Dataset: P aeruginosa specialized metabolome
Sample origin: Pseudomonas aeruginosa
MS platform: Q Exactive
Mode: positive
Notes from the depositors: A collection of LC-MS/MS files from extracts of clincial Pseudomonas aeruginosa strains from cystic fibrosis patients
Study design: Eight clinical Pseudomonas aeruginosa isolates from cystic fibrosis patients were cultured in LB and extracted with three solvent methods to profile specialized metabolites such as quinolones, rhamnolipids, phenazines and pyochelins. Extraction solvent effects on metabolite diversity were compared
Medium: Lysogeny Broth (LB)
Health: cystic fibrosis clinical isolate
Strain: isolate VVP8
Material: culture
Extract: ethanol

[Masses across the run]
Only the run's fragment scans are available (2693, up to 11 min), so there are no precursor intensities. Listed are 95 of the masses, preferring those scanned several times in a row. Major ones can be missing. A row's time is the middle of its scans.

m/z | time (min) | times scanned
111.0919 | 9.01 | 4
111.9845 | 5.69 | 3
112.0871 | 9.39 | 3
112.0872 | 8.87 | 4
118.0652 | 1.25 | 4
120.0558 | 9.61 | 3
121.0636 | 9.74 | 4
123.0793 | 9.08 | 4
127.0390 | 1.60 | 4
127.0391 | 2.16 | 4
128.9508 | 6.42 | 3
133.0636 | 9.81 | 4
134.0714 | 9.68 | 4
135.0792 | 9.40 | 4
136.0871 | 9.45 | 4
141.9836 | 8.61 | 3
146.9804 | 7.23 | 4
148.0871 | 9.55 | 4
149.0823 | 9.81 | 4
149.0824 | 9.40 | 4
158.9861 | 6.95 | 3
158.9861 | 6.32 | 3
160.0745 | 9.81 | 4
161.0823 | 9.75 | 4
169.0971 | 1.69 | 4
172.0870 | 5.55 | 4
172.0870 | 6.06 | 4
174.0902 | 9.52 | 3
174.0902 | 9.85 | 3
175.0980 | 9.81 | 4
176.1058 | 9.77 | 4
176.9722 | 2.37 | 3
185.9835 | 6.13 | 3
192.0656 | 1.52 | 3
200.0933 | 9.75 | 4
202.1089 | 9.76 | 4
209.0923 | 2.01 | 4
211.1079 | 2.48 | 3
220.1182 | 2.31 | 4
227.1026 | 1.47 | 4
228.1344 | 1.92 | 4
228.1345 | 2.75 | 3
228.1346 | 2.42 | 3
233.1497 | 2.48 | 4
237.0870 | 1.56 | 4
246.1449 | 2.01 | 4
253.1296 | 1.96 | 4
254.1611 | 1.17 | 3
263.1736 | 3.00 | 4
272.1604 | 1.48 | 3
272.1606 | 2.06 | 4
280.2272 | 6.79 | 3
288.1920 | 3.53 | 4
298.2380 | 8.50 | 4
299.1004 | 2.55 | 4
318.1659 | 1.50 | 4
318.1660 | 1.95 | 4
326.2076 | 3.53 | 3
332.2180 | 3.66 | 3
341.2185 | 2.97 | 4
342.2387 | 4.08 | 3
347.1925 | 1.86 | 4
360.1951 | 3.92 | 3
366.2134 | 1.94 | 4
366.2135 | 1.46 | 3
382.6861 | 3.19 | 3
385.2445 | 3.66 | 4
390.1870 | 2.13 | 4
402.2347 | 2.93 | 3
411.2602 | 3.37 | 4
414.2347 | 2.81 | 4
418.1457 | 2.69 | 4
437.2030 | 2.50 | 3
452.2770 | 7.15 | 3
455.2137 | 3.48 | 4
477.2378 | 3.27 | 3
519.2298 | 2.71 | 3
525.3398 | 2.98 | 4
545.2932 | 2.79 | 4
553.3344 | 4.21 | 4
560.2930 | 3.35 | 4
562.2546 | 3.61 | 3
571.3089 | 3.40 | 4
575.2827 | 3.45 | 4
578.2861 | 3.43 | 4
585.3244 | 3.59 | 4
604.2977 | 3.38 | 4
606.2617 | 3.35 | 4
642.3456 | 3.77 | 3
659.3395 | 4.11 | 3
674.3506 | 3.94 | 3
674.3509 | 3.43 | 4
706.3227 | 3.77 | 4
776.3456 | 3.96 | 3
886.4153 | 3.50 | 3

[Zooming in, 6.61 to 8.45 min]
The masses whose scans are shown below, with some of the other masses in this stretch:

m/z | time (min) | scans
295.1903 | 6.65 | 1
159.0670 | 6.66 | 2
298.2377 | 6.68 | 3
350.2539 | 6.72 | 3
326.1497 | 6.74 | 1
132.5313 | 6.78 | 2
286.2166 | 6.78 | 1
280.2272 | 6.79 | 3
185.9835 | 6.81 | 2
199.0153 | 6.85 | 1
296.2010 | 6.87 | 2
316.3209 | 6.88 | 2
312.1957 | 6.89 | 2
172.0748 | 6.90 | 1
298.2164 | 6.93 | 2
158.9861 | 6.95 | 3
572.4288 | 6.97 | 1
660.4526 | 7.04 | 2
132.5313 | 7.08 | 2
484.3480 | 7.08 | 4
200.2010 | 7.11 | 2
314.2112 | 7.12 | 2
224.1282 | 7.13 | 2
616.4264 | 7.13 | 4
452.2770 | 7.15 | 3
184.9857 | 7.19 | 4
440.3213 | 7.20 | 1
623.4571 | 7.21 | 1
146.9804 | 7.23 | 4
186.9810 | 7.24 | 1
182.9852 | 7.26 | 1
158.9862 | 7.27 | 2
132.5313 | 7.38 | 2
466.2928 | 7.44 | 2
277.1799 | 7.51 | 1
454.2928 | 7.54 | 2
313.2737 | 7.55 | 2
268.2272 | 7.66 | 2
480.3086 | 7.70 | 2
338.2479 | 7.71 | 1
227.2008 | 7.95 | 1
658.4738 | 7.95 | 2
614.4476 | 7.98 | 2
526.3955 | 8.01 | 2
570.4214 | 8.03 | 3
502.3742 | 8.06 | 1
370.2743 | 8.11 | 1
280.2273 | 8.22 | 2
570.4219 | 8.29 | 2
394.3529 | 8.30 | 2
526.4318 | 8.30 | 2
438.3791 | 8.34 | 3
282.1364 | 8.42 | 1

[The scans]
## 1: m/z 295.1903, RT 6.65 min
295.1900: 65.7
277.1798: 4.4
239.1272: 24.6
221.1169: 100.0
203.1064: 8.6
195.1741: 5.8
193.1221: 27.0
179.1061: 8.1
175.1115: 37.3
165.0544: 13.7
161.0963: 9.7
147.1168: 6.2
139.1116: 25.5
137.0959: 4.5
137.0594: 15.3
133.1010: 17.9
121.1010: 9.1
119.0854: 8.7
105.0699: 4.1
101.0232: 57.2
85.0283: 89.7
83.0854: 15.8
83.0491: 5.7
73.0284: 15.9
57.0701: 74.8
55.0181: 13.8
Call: Likely formula C17H26O4 ([M+H]+, ion C17H27O4+). Confidence 0.88.
Peak assignments:
  295.1900 C17H27O4+ precursor
  277.1798 C17H25O3+ (H2O lost)
  239.1272 C13H19O4+ (C4H8 lost)
  221.1169 C13H17O3+ (C4H10O lost)
  195.1741 C13H23O+
  193.1221 C12H17O2+
  179.1061 C11H15O2+
  175.1115 C12H15O+
  165.0544 C9H9O3+
  161.0963 C11H13O+
  147.1168 C11H15+
  139.1116 C9H15O+
  137.0959 C9H13O+
  137.0594 C8H9O2+
  133.1010 C10H13+
  121.1010 C9H13+
  119.0854 C9H11+
  105.0699 C8H9+
  101.0232 C4H5O3+
  85.0283 C4H5O2+
  83.0854 C6H11+
  83.0491 C5H7O+
  73.0284 C3H5O2+
  57.0701 C4H9+
  55.0181 C3H3O+

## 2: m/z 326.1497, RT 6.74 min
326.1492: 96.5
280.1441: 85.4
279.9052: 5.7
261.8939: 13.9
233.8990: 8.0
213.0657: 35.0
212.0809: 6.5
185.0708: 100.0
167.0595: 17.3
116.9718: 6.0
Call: Likely formula C18H19N3O3 ([M+H]+, ion C18H20N3O3+). Confidence 0.97.
Peak assignments:
  326.1492 C18H20N3O3+ precursor
  280.1441 C17H18N3O+ (CH2O2 lost)
  213.0657 C12H9N2O2+
  212.0809 C12H10N3O+
  185.0708 C11H9N2O+
  167.0595 C11H7N2+
Ranked candidates for C18H19N3O3 [M+H]+:
  CCC(C)C(NC(=O)c1cc2c(cn1)[nH]c1ccccc12)C(=O)O, p=5%
  CC(C)CC(NC(=O)c1nccc2c1[nH]c1ccccc12)C(=O)O (in silico), p=4%
  CC(C)CC(NC(=O)c1cc2c(cn1)[nH]c1ccccc12)C(=O)O, p=3%
  something else, p=88%

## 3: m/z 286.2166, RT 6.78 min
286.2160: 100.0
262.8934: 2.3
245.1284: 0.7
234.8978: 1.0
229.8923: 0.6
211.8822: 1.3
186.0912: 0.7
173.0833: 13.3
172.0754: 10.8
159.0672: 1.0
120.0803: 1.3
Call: Likely formula C19H27NO ([M+H]+, ion C19H28NO+). Confidence 0.97.
Peak assignments:
  286.2160 C19H28NO+ precursor
  186.0912 C12H12NO+
  173.0833 C11H11NO+•
  172.0754 C11H10NO+
  120.0803 C8H10N+
Ranked candidates for C19H27NO [M+H]+:
  2-Decyl-1H-quinolin-4-one, CCCCCCCCCCc1cc(=O)c2ccccc2[nH]1, p=18%
  2-methyl-3-nonyl-1H-quinolin-4-one, CCCCCCCCCc1c(C)[nH]c2ccccc2c1=O, p=6%
  something else, p=76%

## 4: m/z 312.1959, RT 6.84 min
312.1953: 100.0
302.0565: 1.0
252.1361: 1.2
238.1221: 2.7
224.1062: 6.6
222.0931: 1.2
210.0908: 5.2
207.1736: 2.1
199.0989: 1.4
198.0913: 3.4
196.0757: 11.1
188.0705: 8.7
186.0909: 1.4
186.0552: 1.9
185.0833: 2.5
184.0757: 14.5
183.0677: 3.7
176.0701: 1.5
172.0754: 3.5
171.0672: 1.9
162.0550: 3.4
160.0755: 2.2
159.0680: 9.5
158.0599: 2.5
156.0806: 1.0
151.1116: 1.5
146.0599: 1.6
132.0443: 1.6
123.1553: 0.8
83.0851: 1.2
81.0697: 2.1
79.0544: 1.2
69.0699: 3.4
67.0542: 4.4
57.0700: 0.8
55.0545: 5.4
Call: C20H26NO2+ fits the precursor's mass; [M+H]+ of C20H25NO2. Structure not assigned.
Peak assignments:
  312.1953 C20H26NO2+ precursor
  238.1221 C16H16NO+ (C4H10O lost)
  224.1062 C15H14NO+ (C5H12O lost)
  210.0908 C14H12NO+
  207.1736 C14H23O+
  198.0913 C13H12NO+
  196.0757 C13H10NO+
  188.0705 C11H10NO2+
  186.0909 C12H12NO+
  186.0552 C11H8NO2+
  185.0833 C12H11NO+•
  184.0757 C12H10NO+
  183.0677 C12H9NO+•
  176.0701 C10H10NO2+
  172.0754 C11H10NO+
  171.0672 C11H9NO+•
  162.0550 C9H8NO2+
  160.0755 C10H10NO+
  159.0680 C10H9NO+•
  158.0599 C10H8NO+
  156.0806 C11H10N+
  151.1116 C10H15O+
  146.0599 C9H8NO+
  132.0443 C8H6NO+
  83.0851 C6H11+
  81.0697 C6H9+
  79.0544 C6H7+
  69.0699 C5H9+
  67.0542 C5H7+
  57.0700 C4H9+
  55.0545 C4H7+

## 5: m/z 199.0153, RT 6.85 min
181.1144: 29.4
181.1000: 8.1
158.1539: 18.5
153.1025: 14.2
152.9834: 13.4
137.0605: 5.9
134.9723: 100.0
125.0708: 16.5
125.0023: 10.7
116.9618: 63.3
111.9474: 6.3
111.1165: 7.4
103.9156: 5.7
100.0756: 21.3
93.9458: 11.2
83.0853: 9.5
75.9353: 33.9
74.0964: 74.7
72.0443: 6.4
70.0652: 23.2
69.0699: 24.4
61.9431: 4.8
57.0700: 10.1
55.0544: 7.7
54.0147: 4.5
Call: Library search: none. No formula scored well. By mass alone: 72.0443 C3H6NO+, 55.0544 C4H7+.

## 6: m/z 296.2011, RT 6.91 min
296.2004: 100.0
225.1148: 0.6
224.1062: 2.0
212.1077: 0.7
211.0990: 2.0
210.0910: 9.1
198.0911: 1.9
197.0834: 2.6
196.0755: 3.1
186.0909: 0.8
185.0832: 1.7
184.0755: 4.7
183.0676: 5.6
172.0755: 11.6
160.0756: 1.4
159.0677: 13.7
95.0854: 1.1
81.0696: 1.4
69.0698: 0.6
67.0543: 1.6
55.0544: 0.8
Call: The ion is best explained as C20H26NO+.
Peak assignments:
  296.2004 C20H26NO+ precursor
  224.1062 C15H14NO+ (C5H12 lost)
  212.1077 C14H14NO+ (C6H12 lost)
  211.0990 C14H13NO+•
  210.0910 C14H12NO+ (C6H14 lost)
  198.0911 C13H12NO+ (C7H14 lost)
  197.0834 C13H11NO+•
  196.0755 C13H10NO+
  186.0909 C12H12NO+
  185.0832 C12H11NO+•
  184.0755 C12H10NO+
  183.0676 C12H9NO+•
  172.0755 C11H10NO+
  160.0756 C10H10NO+
  159.0677 C10H9NO+•
  95.0854 C7H11+
  81.0696 C6H9+
  69.0698 C5H9+
  67.0543 C5H7+
  55.0544 C4H7+

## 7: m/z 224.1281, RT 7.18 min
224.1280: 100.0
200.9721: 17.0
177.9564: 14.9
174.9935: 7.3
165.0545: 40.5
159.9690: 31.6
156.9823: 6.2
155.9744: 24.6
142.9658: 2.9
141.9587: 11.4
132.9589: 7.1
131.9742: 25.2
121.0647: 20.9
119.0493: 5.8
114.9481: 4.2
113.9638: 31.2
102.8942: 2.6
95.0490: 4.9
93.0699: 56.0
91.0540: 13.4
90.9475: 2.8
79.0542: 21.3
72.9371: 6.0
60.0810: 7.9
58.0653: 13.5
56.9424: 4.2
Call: Composition C12H18NO3+; not identified further.

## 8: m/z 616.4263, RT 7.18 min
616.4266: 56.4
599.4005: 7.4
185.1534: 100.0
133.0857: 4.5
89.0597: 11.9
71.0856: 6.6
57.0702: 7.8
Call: Tentatively CCCCCCCCC(=O)OCCOCCOCCOCCOCCOCCOCCOCCOCCOCCO (C29H58O12, [M+NH4]+). Confidence 0.68. Class: Fatty Acyls.
Peak assignments:
  616.4266 C29H62NO12+ precursor
  599.4005 C29H59O12+ (NH3 lost)
  185.1534 C11H21O2+
  133.0857 C6H13O3+
  89.0597 C4H9O2+
  71.0856 C5H11+
  57.0702 C4H9+
Ranked candidates for C29H58O12 [M+NH4]+:
  CCCCCCCCC(=O)OCCOCCOCCOCCOCCOCCOCCOCCOCCOCCO, p=68%
  something else, p=32%

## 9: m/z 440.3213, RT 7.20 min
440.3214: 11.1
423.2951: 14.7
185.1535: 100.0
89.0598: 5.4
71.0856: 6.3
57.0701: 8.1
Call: Tentatively CCCCCCCCC(=O)OCCOCCOCCOCCOCCOCCO (C21H42O8, [M+NH4]+). Confidence 0.65.
Peak assignments:
  440.3214 C21H46NO8+ precursor
  423.2951 C21H43O8+ (NH3 lost)
  185.1535 C11H21O2+
  89.0598 C4H9O2+
  71.0856 C5H11+
  57.0701 C4H9+
Ranked candidates for C21H42O8 [M+NH4]+:
  CCCCCCCCC(=O)OCCOCCOCCOCCOCCOCCO, p=65%
  CC(CC(=O)OCCOCCOCCOCCOCCOCCO)CC(C)(C)C, p=5%
  something else, p=30%

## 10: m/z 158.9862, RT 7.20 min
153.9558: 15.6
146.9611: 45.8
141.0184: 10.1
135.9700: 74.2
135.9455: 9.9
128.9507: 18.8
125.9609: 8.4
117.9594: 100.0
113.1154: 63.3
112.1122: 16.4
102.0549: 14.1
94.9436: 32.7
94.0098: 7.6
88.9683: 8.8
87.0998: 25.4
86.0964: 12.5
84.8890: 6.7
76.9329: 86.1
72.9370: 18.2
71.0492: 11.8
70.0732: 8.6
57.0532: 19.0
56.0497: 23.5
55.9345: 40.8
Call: Reads as inorganic or metal-containing ion. Confidence 0.80.

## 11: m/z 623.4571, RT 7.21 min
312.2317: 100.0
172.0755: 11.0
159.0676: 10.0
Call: Ion formula probably C42H59N2O2+. Confidence 0.81.
Peak assignments:
  312.2317 C21H30NO+
  172.0755 C11H10NO+
  159.0676 C10H9NO+•

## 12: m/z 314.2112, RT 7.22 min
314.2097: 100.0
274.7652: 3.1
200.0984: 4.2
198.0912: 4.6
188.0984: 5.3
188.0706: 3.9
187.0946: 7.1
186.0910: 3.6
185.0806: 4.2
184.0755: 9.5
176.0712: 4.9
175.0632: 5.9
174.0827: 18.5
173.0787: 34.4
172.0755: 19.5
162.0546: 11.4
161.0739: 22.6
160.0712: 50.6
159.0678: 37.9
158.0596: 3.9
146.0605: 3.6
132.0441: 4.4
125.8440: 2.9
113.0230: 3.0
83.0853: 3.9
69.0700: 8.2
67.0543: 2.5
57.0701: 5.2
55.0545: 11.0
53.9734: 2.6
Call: Composition C20H28NO2+; not identified further. A better scan would help confirm this.

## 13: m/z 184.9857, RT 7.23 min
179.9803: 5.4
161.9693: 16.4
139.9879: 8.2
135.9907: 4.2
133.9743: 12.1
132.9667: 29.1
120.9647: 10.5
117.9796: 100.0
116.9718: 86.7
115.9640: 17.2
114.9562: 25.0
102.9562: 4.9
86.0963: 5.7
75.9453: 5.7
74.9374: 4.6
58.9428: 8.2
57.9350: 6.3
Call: Reads as inorganic or metal-containing ion. Confidence 0.80.

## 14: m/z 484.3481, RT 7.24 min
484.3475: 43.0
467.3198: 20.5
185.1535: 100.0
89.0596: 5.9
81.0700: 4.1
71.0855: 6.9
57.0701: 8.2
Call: [M+NH4]+ of C23H46O9, probably CCCCCCCCC(=O)OCCOCCOCCOCCOCCOCCOCCO. Confidence 0.72. Class: Fatty Acyls.
Peak assignments:
  484.3475 C23H50NO9+ precursor
  467.3198 C23H47O9+ (NH3 lost)
  185.1535 C11H21O2+ from *CCOC(=O)CCCCCCCC
  89.0596 C4H9O2+ from *CCOCCO
  81.0700 C6H9+
  71.0855 C5H11+ from *CCCCC
  57.0701 C4H9+ from *CCCC
Ranked candidates for C23H46O9 [M+NH4]+:
  CCCCCCCCC(=O)OCCOCCOCCOCCOCCOCCOCCO, p=72%
  something else, p=28%

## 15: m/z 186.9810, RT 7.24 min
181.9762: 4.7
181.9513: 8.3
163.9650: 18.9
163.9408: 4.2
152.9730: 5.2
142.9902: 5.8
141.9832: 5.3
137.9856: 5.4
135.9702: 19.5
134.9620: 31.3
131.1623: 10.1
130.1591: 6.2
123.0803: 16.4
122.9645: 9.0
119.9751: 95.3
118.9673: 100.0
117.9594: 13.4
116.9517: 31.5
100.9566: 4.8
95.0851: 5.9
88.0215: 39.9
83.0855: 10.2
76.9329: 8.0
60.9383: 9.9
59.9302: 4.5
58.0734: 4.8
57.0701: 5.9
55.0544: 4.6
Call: Reads as inorganic or metal-containing ion. Confidence 0.80.

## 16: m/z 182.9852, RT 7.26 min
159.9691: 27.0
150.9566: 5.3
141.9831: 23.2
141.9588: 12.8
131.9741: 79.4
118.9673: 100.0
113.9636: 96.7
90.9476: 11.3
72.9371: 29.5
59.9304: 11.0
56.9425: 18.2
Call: Reads as inorganic or metal-containing ion. Confidence 0.80.

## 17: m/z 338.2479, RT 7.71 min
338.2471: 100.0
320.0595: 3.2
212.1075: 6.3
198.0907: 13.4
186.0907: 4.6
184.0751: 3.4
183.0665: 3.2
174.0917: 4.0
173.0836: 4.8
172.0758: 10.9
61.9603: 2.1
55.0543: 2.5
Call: Tentatively 1-methyl-2-trideca-1,3-dienylquinolin-4-one, CCCCCCCCCC=CC=Cc1cc(=O)c2ccccc2n1C or a related isomer (C23H31NO, [M+H]+). Confidence 0.57. Class: Quinolines and derivatives.
Peak assignments:
  338.2471 C23H32NO+ precursor
  212.1075 C14H14NO+
  198.0907 C13H12NO+
  186.0907 C12H12NO+
  184.0751 C12H10NO+
  174.0917 C11H12NO+
  173.0836 C11H11NO+•
  172.0758 C11H10NO+
  55.0543 C4H7+

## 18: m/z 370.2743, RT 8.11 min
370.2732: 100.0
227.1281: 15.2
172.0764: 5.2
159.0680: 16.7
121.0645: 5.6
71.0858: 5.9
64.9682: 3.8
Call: Ion formula probably C24H36NO2+. Confidence 0.68.
Peak assignments:
  370.2732 C24H36NO2+ precursor
  172.0764 C11H10NO+
  159.0680 C10H9NO+•
  121.0645 C8H9O+
  71.0858 C5H11+

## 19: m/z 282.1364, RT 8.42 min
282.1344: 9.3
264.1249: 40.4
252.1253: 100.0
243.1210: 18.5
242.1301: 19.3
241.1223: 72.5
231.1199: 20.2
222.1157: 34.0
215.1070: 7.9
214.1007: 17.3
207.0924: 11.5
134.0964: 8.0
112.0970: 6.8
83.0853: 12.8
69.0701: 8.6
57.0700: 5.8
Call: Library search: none. No formula scored well. Losses from the precursor: H2O to 264.1249, CH2O to 252.1253, C2H4O2 to 222.1157. By mass alone: 134.0964 C9H12N+, 83.0853 C6H11+, 69.0701 C5H9+, 57.0700 C4H9+.

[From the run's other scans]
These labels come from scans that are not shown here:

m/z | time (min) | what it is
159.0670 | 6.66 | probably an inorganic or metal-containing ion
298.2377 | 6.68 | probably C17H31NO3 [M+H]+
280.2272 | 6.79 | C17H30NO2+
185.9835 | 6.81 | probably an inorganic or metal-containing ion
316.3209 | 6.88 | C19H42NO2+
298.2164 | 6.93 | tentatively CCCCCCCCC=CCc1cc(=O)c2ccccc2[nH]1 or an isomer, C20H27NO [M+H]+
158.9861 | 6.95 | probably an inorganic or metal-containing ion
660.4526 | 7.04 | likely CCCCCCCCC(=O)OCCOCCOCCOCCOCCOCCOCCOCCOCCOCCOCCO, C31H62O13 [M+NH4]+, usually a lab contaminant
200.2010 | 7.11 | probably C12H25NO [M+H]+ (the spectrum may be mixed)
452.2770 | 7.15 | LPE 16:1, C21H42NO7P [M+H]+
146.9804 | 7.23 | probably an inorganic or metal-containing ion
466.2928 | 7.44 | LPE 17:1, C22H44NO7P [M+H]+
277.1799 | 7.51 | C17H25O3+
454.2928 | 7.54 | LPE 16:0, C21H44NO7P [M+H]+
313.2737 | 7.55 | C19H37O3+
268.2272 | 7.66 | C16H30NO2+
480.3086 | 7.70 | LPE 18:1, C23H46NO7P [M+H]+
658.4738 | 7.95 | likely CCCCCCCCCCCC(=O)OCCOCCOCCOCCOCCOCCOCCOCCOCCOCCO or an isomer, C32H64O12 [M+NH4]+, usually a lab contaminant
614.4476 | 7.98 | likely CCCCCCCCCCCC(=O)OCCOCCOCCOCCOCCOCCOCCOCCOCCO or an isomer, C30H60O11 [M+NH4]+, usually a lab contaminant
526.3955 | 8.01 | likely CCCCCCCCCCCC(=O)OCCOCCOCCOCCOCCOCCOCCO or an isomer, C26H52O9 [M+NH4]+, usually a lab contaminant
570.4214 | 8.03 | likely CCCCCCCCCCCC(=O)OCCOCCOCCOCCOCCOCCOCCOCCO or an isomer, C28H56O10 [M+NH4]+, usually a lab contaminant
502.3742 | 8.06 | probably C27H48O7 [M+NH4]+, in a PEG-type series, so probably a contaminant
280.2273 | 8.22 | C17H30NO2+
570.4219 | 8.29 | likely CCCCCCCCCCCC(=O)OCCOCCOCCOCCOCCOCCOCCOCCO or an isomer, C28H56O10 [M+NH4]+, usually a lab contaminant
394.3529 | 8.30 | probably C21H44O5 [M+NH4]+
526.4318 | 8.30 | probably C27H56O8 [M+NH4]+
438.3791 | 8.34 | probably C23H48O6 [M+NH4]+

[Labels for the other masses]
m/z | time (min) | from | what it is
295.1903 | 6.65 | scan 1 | probably C17H26O4 [M+H]+
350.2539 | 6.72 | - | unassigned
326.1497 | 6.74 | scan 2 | probably C18H19N3O3 [M+H]+
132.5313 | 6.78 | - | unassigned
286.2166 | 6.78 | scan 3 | probably C19H27NO [M+H]+
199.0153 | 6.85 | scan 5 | unassigned
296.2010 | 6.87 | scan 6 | C20H26NO+
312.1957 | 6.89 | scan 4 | probably C20H25NO2 [M+H]+
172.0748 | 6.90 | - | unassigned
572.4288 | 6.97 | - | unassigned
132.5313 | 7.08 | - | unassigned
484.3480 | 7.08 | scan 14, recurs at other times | likely CCCCCCCCC(=O)OCCOCCOCCOCCOCCOCCOCCO, C23H46O9 [M+NH4]+, usually a lab contaminant (perhaps background, or a peak's tail)
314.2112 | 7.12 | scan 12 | probably C20H28NO2+
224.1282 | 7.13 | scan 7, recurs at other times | probably C12H18NO3+ (perhaps background, or a peak's tail)
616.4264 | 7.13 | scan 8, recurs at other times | tentatively CCCCCCCCC(=O)OCCOCCOCCOCCOCCOCCOCCOCCOCCOCCO, C29H58O12 [M+NH4]+, usually a lab contaminant (perhaps background, or a peak's tail)
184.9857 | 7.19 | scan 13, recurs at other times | probably an inorganic or metal-containing ion (perhaps background, or a peak's tail)
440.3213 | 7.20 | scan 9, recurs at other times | tentatively CCCCCCCCC(=O)OCCOCCOCCOCCOCCOCCO, C21H42O8 [M+NH4]+, usually a lab contaminant (perhaps background, or a peak's tail)
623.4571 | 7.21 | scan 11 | tentatively C42H59N2O2+
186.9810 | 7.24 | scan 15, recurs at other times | probably an inorganic or metal-containing ion (perhaps background, or a peak's tail)
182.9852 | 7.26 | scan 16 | probably an inorganic or metal-containing ion
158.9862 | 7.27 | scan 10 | probably an inorganic or metal-containing ion
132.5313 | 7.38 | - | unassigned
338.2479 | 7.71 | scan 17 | tentatively 1-methyl-2-trideca-1,3-dienylquinolin-4-one or an isomer, C23H31NO [M+H]+
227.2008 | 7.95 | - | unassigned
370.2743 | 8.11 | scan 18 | tentatively C24H36NO2+
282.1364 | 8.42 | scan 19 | unassigned